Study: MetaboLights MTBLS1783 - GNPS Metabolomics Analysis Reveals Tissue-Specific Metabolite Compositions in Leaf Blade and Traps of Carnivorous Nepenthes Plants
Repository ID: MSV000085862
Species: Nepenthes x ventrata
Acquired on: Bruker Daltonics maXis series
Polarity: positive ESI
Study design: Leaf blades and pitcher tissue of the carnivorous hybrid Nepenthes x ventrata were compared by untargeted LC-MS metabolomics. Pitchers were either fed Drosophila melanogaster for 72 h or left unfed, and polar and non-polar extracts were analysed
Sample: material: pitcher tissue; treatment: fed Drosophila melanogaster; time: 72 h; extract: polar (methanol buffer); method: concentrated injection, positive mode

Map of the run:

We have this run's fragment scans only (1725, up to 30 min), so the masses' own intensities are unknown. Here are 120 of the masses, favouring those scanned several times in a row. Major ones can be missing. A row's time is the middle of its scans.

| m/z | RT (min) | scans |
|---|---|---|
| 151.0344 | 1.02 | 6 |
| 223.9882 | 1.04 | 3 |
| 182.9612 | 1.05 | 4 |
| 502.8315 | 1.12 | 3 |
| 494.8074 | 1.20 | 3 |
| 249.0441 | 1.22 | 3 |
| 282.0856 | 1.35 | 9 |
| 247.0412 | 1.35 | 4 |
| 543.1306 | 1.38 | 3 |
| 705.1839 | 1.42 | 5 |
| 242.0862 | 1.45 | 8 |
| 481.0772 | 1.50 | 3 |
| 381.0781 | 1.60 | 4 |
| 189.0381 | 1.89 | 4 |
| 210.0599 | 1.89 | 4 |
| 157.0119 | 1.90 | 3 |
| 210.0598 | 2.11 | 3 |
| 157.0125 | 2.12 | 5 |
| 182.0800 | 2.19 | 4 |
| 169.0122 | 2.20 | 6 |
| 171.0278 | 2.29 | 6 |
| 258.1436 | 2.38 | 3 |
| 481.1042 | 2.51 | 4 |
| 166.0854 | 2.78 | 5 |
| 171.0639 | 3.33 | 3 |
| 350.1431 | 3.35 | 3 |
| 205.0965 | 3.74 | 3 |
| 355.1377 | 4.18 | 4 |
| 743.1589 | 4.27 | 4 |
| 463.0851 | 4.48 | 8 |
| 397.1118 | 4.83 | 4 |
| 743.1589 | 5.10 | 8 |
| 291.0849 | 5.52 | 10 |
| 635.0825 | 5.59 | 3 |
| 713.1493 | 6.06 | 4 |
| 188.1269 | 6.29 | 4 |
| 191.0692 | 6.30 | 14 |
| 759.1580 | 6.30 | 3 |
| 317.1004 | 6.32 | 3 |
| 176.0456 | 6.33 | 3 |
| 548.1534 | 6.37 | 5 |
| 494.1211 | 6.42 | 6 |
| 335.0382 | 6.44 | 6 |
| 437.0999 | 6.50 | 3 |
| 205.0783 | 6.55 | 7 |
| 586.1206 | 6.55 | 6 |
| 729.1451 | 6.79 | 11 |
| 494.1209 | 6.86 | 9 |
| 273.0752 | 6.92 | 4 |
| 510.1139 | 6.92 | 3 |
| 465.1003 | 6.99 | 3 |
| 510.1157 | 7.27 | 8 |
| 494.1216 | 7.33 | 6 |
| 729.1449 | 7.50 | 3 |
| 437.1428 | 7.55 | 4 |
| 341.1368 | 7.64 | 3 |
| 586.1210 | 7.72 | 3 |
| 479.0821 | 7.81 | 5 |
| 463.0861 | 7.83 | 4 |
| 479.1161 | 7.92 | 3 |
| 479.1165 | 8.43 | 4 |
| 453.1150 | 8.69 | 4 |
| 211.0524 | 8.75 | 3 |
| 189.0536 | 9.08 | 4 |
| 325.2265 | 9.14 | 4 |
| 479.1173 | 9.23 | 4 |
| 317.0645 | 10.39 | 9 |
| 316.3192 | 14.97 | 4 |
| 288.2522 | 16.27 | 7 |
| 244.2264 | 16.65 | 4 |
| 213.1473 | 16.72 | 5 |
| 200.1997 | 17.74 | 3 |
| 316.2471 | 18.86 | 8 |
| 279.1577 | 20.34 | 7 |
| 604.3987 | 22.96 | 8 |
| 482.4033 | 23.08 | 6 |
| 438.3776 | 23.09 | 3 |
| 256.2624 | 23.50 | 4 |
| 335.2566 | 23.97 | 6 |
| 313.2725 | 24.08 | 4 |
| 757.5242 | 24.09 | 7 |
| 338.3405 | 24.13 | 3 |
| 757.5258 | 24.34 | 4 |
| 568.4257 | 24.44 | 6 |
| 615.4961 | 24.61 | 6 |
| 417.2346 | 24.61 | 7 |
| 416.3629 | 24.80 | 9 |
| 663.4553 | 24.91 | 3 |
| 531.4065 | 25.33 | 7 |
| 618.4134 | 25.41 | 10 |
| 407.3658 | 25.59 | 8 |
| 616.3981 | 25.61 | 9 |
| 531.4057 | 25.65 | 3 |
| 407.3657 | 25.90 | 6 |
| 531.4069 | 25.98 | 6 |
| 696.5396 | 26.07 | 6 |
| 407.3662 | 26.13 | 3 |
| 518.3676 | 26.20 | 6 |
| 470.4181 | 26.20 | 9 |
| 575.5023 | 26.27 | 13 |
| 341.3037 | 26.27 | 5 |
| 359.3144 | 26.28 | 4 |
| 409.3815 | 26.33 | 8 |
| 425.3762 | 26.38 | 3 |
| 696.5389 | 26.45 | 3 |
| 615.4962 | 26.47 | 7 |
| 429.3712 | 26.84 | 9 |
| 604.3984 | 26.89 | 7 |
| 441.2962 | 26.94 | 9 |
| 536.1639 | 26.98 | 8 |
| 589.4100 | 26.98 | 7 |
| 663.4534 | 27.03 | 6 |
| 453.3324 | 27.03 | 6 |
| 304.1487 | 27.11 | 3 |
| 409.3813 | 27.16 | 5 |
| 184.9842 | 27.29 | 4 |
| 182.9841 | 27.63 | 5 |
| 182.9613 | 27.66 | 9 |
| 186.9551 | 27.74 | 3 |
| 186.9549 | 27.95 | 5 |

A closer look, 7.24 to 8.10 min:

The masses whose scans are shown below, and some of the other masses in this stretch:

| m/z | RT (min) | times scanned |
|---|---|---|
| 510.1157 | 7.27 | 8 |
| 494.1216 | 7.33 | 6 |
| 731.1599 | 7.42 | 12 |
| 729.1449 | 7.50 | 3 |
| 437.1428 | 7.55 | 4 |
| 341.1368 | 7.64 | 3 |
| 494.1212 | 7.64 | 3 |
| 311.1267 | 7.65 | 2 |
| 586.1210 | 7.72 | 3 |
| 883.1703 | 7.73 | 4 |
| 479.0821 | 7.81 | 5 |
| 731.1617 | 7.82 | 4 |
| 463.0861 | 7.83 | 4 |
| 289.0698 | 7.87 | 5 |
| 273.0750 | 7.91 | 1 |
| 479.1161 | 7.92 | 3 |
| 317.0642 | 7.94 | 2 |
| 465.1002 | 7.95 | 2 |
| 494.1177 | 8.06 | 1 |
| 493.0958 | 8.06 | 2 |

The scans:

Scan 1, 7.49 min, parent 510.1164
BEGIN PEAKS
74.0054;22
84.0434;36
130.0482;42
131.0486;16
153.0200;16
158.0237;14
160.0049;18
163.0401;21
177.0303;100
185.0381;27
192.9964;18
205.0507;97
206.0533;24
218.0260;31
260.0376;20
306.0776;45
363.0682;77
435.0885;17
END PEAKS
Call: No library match. No confident formula.

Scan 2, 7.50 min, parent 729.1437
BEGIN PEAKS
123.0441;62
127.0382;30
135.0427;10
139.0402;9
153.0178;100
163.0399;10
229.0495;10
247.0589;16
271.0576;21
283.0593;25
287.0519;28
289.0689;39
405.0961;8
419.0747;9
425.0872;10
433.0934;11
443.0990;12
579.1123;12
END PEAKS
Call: Likely formula C37H28O16 ([M+H]+, ion C37H29O16+). (p = 0.76).
Peaks: 123.0441 C7H7O2+; 127.0382 C6H7O3+; 153.0178 C7H5O4+; 229.0495 C13H9O4+; 247.0589 C13H11O5+; 283.0593 C16H11O5+; 289.0689 C15H13O6+; 405.0961 C23H17O7+; 419.0747 C23H15O8+; 425.0872 C22H17O9+; 579.1123 C29H23O13+ (C8H6O3 lost)

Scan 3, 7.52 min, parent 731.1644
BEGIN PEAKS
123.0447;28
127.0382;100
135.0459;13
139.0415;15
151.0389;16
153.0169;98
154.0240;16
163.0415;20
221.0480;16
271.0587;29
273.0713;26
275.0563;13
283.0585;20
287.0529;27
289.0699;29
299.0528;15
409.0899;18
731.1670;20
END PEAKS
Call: Ion formula probably C30H35O21+. A better scan would help confirm this. (p = 0.78).
Peaks: 123.0447 C7H7O2+; 127.0382 C6H7O3+; 151.0389 C8H7O3+; 153.0169 C7H5O4+; 271.0587 C15H11O5+; 283.0585 C16H11O5+; 289.0699 C15H13O6+; 409.0899 C22H17O8+

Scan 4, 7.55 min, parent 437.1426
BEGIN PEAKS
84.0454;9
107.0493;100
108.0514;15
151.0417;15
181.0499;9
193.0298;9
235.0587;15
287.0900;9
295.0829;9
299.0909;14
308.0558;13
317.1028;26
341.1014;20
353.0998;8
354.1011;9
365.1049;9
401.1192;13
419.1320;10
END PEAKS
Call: Likely formula C21H24O10 ([M+H]+, ion C21H25O10+). (p = 0.89).
Peaks: 107.0493 C7H7O+; 181.0499 C9H9O4+; 235.0587 C12H11O5+; 287.0900 C16H15O5+ (C5H10O5 lost); 299.0909 C17H15O5+ (C4H10O5 lost); 341.1014 C19H17O6+; 353.0998 C20H17O6+; 419.1320 C21H23O9+ (H2O lost)
Chance of each structure for C21H24O10 [M+H]+: Phloridzin, O=C(CCc1ccc(O)cc1)c1c(O)cc(O)cc1OC1OC(CO)C(O)C(O)C1O 26%; Nothofagin, O=C(CCc1ccc(O)cc1)c1c(O)cc(O)c(C2OC(CO)C(O)C(O)C2O)c1O 16%; O=C(CCc1cccc(O)c1)c1c(O)cc(O)c(C2OC(CO)C(O)C(O)C2O)c1O (in silico) 3%; none of these 55%

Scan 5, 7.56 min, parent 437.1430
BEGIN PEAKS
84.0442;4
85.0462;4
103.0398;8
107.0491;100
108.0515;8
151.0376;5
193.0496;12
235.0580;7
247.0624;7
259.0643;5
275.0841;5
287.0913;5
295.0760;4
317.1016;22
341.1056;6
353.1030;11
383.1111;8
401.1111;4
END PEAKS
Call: Tentatively Nothofagin, O=C(CCc1ccc(O)cc1)c1c(O)cc(O)c(C2OC(CO)C(O)C(O)C2O)c1O or a related isomer (C21H24O10, [M+H]+). A better scan would help confirm this. (p = 0.54).
Peaks: 107.0491 C7H7O+; 193.0496 C10H9O4+; 259.0643 C7H15O10+ (C14H10 lost); 287.0913 C16H15O5+ (C5H10O5 lost); 317.1016 C17H17O6+ (C4H8O4 lost); 383.1111 C21H19O7+ (3 H2O lost)
Chance of each structure for C21H24O10 [M+H]+: Nothofagin, O=C(CCc1ccc(O)cc1)c1c(O)cc(O)c(C2OC(CO)C(O)C(O)C2O)c1O 17%; Phloridzin, O=C(CCc1ccc(O)cc1)c1c(O)cc(O)cc1OC1OC(CO)C(O)C(O)C1O 16%; none of these 67%

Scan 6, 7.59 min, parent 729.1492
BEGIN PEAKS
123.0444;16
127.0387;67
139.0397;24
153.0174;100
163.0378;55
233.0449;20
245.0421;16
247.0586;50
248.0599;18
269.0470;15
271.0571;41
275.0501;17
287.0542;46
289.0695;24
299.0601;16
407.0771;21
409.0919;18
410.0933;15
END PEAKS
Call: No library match. No confident formula. Low-mass fragments fit 127.0387 C6H7O3+, 123.0444 C7H7O2+.

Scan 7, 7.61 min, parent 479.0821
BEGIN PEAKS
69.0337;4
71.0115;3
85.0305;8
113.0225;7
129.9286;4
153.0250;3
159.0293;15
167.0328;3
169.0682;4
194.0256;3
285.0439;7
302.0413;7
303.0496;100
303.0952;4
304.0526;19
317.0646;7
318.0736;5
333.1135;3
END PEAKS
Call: Tentatively Quercetin-3-O-glucuronide, O=C(O)C1OC(Oc2c(-c3ccc(O)c(O)c3)oc3cc(O)cc(O)c3c2=O)C(O)C(O)C1O or a related isomer (C21H18O13, [M+H]+). (p = 0.58). Likely class: Flavonoids. A better scan would help confirm this.
Peaks: 69.0337 C4H5O+; 113.0225 C5H5O3+; 159.0293 C6H7O5+; 303.0496 C15H11O7+ (C6H8O6 lost); 317.0646 C16H13O7+ (C5H6O6 lost)

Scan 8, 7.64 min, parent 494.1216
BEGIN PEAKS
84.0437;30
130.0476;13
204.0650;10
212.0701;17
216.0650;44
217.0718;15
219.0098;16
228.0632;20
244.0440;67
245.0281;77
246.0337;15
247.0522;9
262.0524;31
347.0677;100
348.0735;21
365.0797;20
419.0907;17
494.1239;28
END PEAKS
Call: Likely formula C21H23N3O9S ([M+H]+, ion C21H24N3O9S+). (p = 0.78).
Peaks: 84.0437 C4H6NO+; 204.0650 C11H10NO3+; 219.0098 C11H7O3S+; 228.0632 C10H12O6+•; 244.0440 C9H10NO7+; 245.0281 C9H9O8+; 247.0522 C12H11N2O2S+; 262.0524 C13H12NO3S+; 347.0677 C16H15N2O5S+ (C5H9NO4 lost); 365.0797 C16H17N2O6S+ (C5H7NO3 lost); 419.0907 C19H19N2O7S+ (C2H5NO2 lost); 494.1239 C21H24N3O9S+ (precursor)
Chance of each structure for C21H23N3O9S [M+H]+: CC1=C(SCC(NC(=O)CCC(N)C(=O)O)C(=O)NCC(=O)O)C(=O)c2c(O)cccc2C1=O 50%; none of these 50%

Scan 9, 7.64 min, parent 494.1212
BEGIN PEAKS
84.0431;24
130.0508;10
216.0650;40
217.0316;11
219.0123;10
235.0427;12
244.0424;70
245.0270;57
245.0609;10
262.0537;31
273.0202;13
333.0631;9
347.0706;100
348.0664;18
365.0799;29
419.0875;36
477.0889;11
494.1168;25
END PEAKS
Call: Likely formula C21H23N3O9S ([M+H]+, ion C21H24N3O9S+). (p = 0.78). Likely class: Carboxylic acids and derivatives.
Peaks: 217.0316 C12H9O2S+; 219.0123 C7H7O8+; 244.0424 C13H10NO2S+; 245.0609 C5H13N2O9+; 262.0537 C13H12NO3S+; 273.0202 C14H9O4S+; 333.0631 C13H17O8S+ (C8H7N3O lost); 347.0706 C19H13N3O2S+•; 348.0664 C17H16O6S+•; 365.0799 C16H17N2O6S+ (C5H7NO3 lost); 494.1168 C21H24N3O9S+ (precursor)
Chance of each structure for C21H23N3O9S [M+H]+: CC1=C(SCC(NC(=O)CCC(N)C(=O)O)C(=O)NCC(=O)O)C(=O)c2c(O)cccc2C1=O 50%; none of these 50%

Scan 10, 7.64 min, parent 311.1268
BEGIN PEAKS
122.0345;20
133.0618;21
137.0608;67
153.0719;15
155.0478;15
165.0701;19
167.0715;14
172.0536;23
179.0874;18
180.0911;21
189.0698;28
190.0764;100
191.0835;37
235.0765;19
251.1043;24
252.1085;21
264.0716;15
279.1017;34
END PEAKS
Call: Ion formula probably C19H19O4+. A better scan would help confirm this.

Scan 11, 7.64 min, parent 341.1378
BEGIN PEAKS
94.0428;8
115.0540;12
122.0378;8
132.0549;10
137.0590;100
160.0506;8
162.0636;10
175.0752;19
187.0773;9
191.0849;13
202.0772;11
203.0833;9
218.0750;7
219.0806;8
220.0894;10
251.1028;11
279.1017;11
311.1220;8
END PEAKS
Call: Ion formula C20H21O5+; adduct and structure open. A better scan would help confirm this. (p = 0.98).
Peaks: 115.0540 C9H7+; 137.0590 C8H9O2+; 175.0752 C11H11O2+ (C9H10O3 lost); 191.0849 C15H11+ (C5H10O5 lost); 202.0772 C16H10+•; 219.0806 C16H11O+ (C4H10O4 lost); 279.1017 C18H15O3+ (C2H6O2 lost)

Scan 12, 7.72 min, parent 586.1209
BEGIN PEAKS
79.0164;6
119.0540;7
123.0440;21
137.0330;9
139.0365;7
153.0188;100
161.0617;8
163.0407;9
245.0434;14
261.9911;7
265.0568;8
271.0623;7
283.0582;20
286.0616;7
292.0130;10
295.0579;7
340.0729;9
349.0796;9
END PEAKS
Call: Ion formula probably C24H28NO14S+. A better scan would help confirm this. (p = 0.78).
Peaks: 123.0440 C7H7O2+; 153.0188 C7H5O4+; 161.0617 C7H13O2S+; 245.0434 C13H9O5+; 271.0623 C12H15O5S+; 295.0579 C21H11S+; 349.0796 C10H21O11S+

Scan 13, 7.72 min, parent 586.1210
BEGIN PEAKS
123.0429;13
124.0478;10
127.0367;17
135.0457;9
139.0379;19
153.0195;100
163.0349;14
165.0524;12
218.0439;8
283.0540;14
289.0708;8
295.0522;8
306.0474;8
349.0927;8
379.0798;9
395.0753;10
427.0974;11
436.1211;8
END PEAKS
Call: Ion formula probably C24H28NO14S+. A better scan would help confirm this.

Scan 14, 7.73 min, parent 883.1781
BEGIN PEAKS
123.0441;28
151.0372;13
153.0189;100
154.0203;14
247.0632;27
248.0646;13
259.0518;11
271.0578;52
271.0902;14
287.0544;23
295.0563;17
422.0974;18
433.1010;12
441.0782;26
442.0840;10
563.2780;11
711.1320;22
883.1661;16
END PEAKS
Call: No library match. No confident formula. Low-mass fragments fit 123.0441 C7H7O2+.

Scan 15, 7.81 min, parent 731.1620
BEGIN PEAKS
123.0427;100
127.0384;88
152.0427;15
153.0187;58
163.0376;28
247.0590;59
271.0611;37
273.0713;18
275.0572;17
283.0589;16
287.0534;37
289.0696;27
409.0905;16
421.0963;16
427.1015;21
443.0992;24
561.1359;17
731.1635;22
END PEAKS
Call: Ion formula probably C30H35O21+. A better scan would help confirm this. (p = 0.76).
Peaks: 127.0384 C6H7O3+; 153.0187 C7H5O4+; 163.0376 C9H7O3+; 247.0590 C13H11O5+; 283.0589 C16H11O5+; 287.0534 C15H11O6+; 289.0696 C15H13O6+; 409.0905 C22H17O8+; 421.0963 C16H21O13+; 427.1015 C22H19O9+; 731.1635 C30H35O21+ (precursor)

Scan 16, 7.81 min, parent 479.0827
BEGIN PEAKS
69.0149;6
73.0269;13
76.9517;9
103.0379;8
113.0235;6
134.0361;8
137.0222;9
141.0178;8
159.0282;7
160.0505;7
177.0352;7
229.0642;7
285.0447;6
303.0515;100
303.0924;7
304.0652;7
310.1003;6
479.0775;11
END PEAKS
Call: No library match. No confident formula. Mass differences fit C6H8O6 to 303.0515. Low-mass fragments fit 113.0235 C5H5O3+.

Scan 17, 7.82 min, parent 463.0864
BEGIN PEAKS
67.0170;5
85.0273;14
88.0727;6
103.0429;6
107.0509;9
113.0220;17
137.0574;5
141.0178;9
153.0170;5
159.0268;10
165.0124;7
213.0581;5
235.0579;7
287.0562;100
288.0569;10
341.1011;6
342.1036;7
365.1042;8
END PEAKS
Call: Ion formula C21H19O12+; adduct and structure open.

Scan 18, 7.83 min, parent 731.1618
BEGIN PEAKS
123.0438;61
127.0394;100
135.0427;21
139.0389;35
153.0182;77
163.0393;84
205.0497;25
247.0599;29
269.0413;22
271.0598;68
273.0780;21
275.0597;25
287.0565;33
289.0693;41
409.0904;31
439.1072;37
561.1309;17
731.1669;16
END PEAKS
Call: Ion formula probably C30H35O21+. (p = 0.78).
Peaks: 123.0438 C7H7O2+; 127.0394 C6H7O3+; 139.0389 C7H7O3+; 153.0182 C7H5O4+; 163.0393 C9H7O3+; 205.0497 C11H9O4+; 247.0599 C13H11O5+; 271.0598 C15H11O5+; 275.0597 C7H15O11+; 289.0693 C15H13O6+; 409.0904 C22H17O8+; 439.1072 C16H23O14+; 561.1309 C19H29O19+ (C11H6O2 lost); 731.1669 C30H35O21+ (precursor)

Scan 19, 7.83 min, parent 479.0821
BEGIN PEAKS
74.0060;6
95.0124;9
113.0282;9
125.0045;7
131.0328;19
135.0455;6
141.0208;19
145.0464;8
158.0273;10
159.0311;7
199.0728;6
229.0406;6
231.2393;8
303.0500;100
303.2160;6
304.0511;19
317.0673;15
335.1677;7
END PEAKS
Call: Likely formula C21H18O13 ([M+H]+, ion C21H19O13+). (p = 0.78). Likely class: Flavonoids. A better scan would help confirm this.
Peaks: 95.0124 C5H3O2+; 131.0328 C5H7O4+; 303.0500 C15H11O7+ (C6H8O6 lost)
Chance of each structure for C21H18O13 [M+H]+: Quercetin-3-O-glucuronide, O=C(O)C1OC(Oc2c(-c3ccc(O)c(O)c3)oc3cc(O)cc(O)c3c2=O)C(O)C(O)C1O 23%; none of these 77%

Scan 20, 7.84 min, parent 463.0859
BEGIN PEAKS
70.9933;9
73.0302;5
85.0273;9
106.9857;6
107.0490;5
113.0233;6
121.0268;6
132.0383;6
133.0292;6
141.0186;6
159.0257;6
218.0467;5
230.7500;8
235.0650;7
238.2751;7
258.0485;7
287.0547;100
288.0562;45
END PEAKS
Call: Likely formula C21H18O12 ([M+H]+, ion C21H19O12+). (p = 0.90). Likely class: Flavonoids.
Peaks: 85.0273 C4H5O2+; 107.0490 C7H7O+; 113.0233 C5H5O3+; 141.0186 C6H5O4+; 287.0547 C15H11O6+ (C6H8O6 lost)
Chance of each structure for C21H18O12 [M+H]+: Scutellarein-7-glucuronide, O=C(O)C1OC(Oc2cc3oc(-c4ccc(O)cc4)cc(=O)c3c(O)c2O)C(O)C(O)C1O 10%; Kaempferol 3-glucuronide, O=C(O)C1OC(Oc2c(-c3ccc(O)cc3)oc3cc(O)cc(O)c3c2=O)C(O)C(O)C1O 4%; Luteolin 3'-o-glucuronide, O=C(O)C1OC(Oc2cc(-c3cc(=O)c4c(O)cc(O)cc4o3)ccc2O)C(O)C(O)C1O 3%; none of these 83%

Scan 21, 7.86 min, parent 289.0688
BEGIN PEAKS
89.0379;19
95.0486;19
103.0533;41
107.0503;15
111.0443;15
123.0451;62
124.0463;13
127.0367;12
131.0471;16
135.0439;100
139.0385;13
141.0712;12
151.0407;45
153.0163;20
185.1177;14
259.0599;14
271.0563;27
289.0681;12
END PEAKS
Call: Ion formula C15H13O6+; adduct and structure open.

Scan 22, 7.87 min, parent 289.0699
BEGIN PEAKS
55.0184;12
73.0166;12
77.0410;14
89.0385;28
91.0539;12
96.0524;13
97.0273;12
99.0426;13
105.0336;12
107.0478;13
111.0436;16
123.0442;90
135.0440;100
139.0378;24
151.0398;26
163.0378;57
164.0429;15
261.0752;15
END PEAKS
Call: Ion formula C15H13O6+; adduct and structure open. A better scan would help confirm this. (p = 0.94).
Peaks: 55.0184 C3H3O+; 89.0385 C7H5+; 91.0539 C7H7+ (C8H6O6 lost); 97.0273 C5H5O2+ (C10H8O4 lost); 105.0336 C7H5O+ (C8H8O5 lost); 111.0436 C6H7O2+ (C9H6O4 lost); 123.0442 C7H7O2+ (C8H6O4 lost); 135.0440 C8H7O2+ (C7H6O4 lost); 139.0378 C7H7O3+ (C8H6O3 lost); 163.0378 C9H7O3+ (C6H6O3 lost); 261.0752 C14H13O5+ (CO lost)
Chance of each structure for C15H12O6 [M+H]+: O=C1c2cc(O)cc(O)c2OCC1c1ccc(O)c(O)c1 6%; 3',4',5,7-Tetrahydroxyisoflavanone, O=C1c2c(O)cc(O)cc2OCC1c1ccc(O)c(O)c1 6%; O=C1c2ccc(O)cc2OCC1c1cc(O)c(O)cc1O 3%; none of these 85%

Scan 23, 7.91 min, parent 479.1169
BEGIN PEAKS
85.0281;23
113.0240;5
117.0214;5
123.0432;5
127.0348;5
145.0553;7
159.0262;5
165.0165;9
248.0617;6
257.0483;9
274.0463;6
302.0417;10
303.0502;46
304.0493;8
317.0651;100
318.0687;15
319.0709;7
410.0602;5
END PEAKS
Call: Ion formula probably C22H23O12+. (p = 0.90). Likely class: Flavonoids. A better scan would help confirm this.
Peaks: 85.0281 C4H5O2+; 113.0240 C5H5O3+; 123.0432 C7H7O2+; 303.0502 C15H11O7+ (C7H12O5 lost); 317.0651 C16H13O7+ (C6H10O5 lost)

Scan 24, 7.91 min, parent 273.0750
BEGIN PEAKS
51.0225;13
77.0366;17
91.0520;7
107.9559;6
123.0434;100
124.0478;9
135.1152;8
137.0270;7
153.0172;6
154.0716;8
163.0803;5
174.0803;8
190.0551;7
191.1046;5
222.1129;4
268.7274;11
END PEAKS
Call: Ion formula C15H13O5+; adduct and structure open. A better scan would help confirm this. (p = 0.92).
Peaks: 51.0225 C4H3+; 123.0434 C7H7O2+ (C8H6O3 lost); 153.0172 C7H5O4+ (C8H8O lost)

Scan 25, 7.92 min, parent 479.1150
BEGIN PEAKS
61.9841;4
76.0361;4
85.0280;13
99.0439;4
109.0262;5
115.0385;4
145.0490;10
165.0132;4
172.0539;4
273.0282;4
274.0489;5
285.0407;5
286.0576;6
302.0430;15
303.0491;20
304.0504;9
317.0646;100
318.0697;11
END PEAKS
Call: Ion formula C22H23O12+; adduct and structure open. (p = 0.96). Likely class: Flavonoids. A better scan would help confirm this.
Peaks: 85.0280 C4H5O2+; 115.0385 C5H7O3+; 145.0490 C6H9O4+; 303.0491 C15H11O7+ (C7H12O5 lost); 317.0646 C16H13O7+ (C6H10O5 lost)

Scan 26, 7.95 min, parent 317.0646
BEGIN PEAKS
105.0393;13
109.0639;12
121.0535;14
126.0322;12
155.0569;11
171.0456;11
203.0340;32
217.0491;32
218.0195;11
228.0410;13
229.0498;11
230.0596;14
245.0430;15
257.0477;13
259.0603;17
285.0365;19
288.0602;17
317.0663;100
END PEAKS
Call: Ion formula C16H13O7+; adduct and structure open.

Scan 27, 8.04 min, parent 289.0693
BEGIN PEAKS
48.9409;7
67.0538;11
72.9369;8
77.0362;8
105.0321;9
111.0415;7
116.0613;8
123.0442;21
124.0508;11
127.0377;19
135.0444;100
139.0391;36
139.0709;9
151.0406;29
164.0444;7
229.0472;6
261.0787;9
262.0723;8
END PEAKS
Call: Likely formula C15H12O6 ([M+H]+, ion C15H13O6+). A better scan would help confirm this. (p = 0.83).
Peaks: 67.0538 C5H7+; 123.0442 C7H7O2+ (C8H6O4 lost); 124.0508 C7H8O2+•; 127.0377 C6H7O3+ (C9H6O3 lost); 135.0444 C8H7O2+ (C7H6O4 lost); 139.0391 C7H7O3+ (C8H6O3 lost)
Chance of each structure for C15H12O6 [M+H]+: O=C1c2ccc(O)cc2OCC1c1cc(O)c(O)c(O)c1 19%; O=C1c2ccc(O)c(O)c2OC1Cc1ccc(O)cc1O 5%; Oc1ccc2c(c1)OC1c3c(O)cc(O)cc3OC2C1O 4%; O=C1c2cc(O)cc(O)c2OCC1c1ccc(O)c(O)c1 3%; none of these 69%

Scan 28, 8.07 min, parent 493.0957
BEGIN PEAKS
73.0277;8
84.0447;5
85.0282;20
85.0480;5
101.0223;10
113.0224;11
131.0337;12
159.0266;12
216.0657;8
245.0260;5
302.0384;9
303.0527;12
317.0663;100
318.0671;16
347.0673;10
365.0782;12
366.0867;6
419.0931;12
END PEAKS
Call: Ion formula C22H21O13+; adduct and structure open.

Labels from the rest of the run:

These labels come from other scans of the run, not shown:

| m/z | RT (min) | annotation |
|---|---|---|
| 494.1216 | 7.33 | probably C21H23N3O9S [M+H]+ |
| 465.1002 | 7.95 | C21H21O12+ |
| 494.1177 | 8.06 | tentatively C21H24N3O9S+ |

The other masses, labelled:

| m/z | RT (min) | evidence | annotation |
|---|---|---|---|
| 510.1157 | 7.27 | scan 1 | unlabelled |
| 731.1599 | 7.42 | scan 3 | tentatively C30H35O21+ |
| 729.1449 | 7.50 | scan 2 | probably C37H28O16 [M+H]+ |
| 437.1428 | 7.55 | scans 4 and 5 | tentatively Nothofagin or an isomer, C21H24O10 [M+H]+ |
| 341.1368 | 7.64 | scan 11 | probably C20H21O5+ |
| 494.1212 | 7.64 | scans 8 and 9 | probably C21H23N3O9S [M+H]+ |
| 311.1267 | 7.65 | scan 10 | tentatively C19H19O4+ |
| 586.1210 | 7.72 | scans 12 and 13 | tentatively C24H28NO14S+ |
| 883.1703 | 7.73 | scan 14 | unlabelled |
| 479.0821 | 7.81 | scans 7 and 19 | tentatively Quercetin-3-O-glucuronide or an isomer, C21H18O13 [M+H]+ |
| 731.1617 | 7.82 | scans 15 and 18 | tentatively C30H35O21+ |
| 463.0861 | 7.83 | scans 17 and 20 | probably C21H18O12 [M+H]+ |
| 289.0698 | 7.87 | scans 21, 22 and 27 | probably C15H12O6 [M+H]+ |
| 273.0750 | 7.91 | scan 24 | probably C15H13O5+ |
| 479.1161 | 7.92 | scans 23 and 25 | tentatively C22H23O12+ |
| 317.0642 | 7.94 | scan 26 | probably C16H13O7+ |
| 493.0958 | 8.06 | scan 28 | probably C22H21O13+ |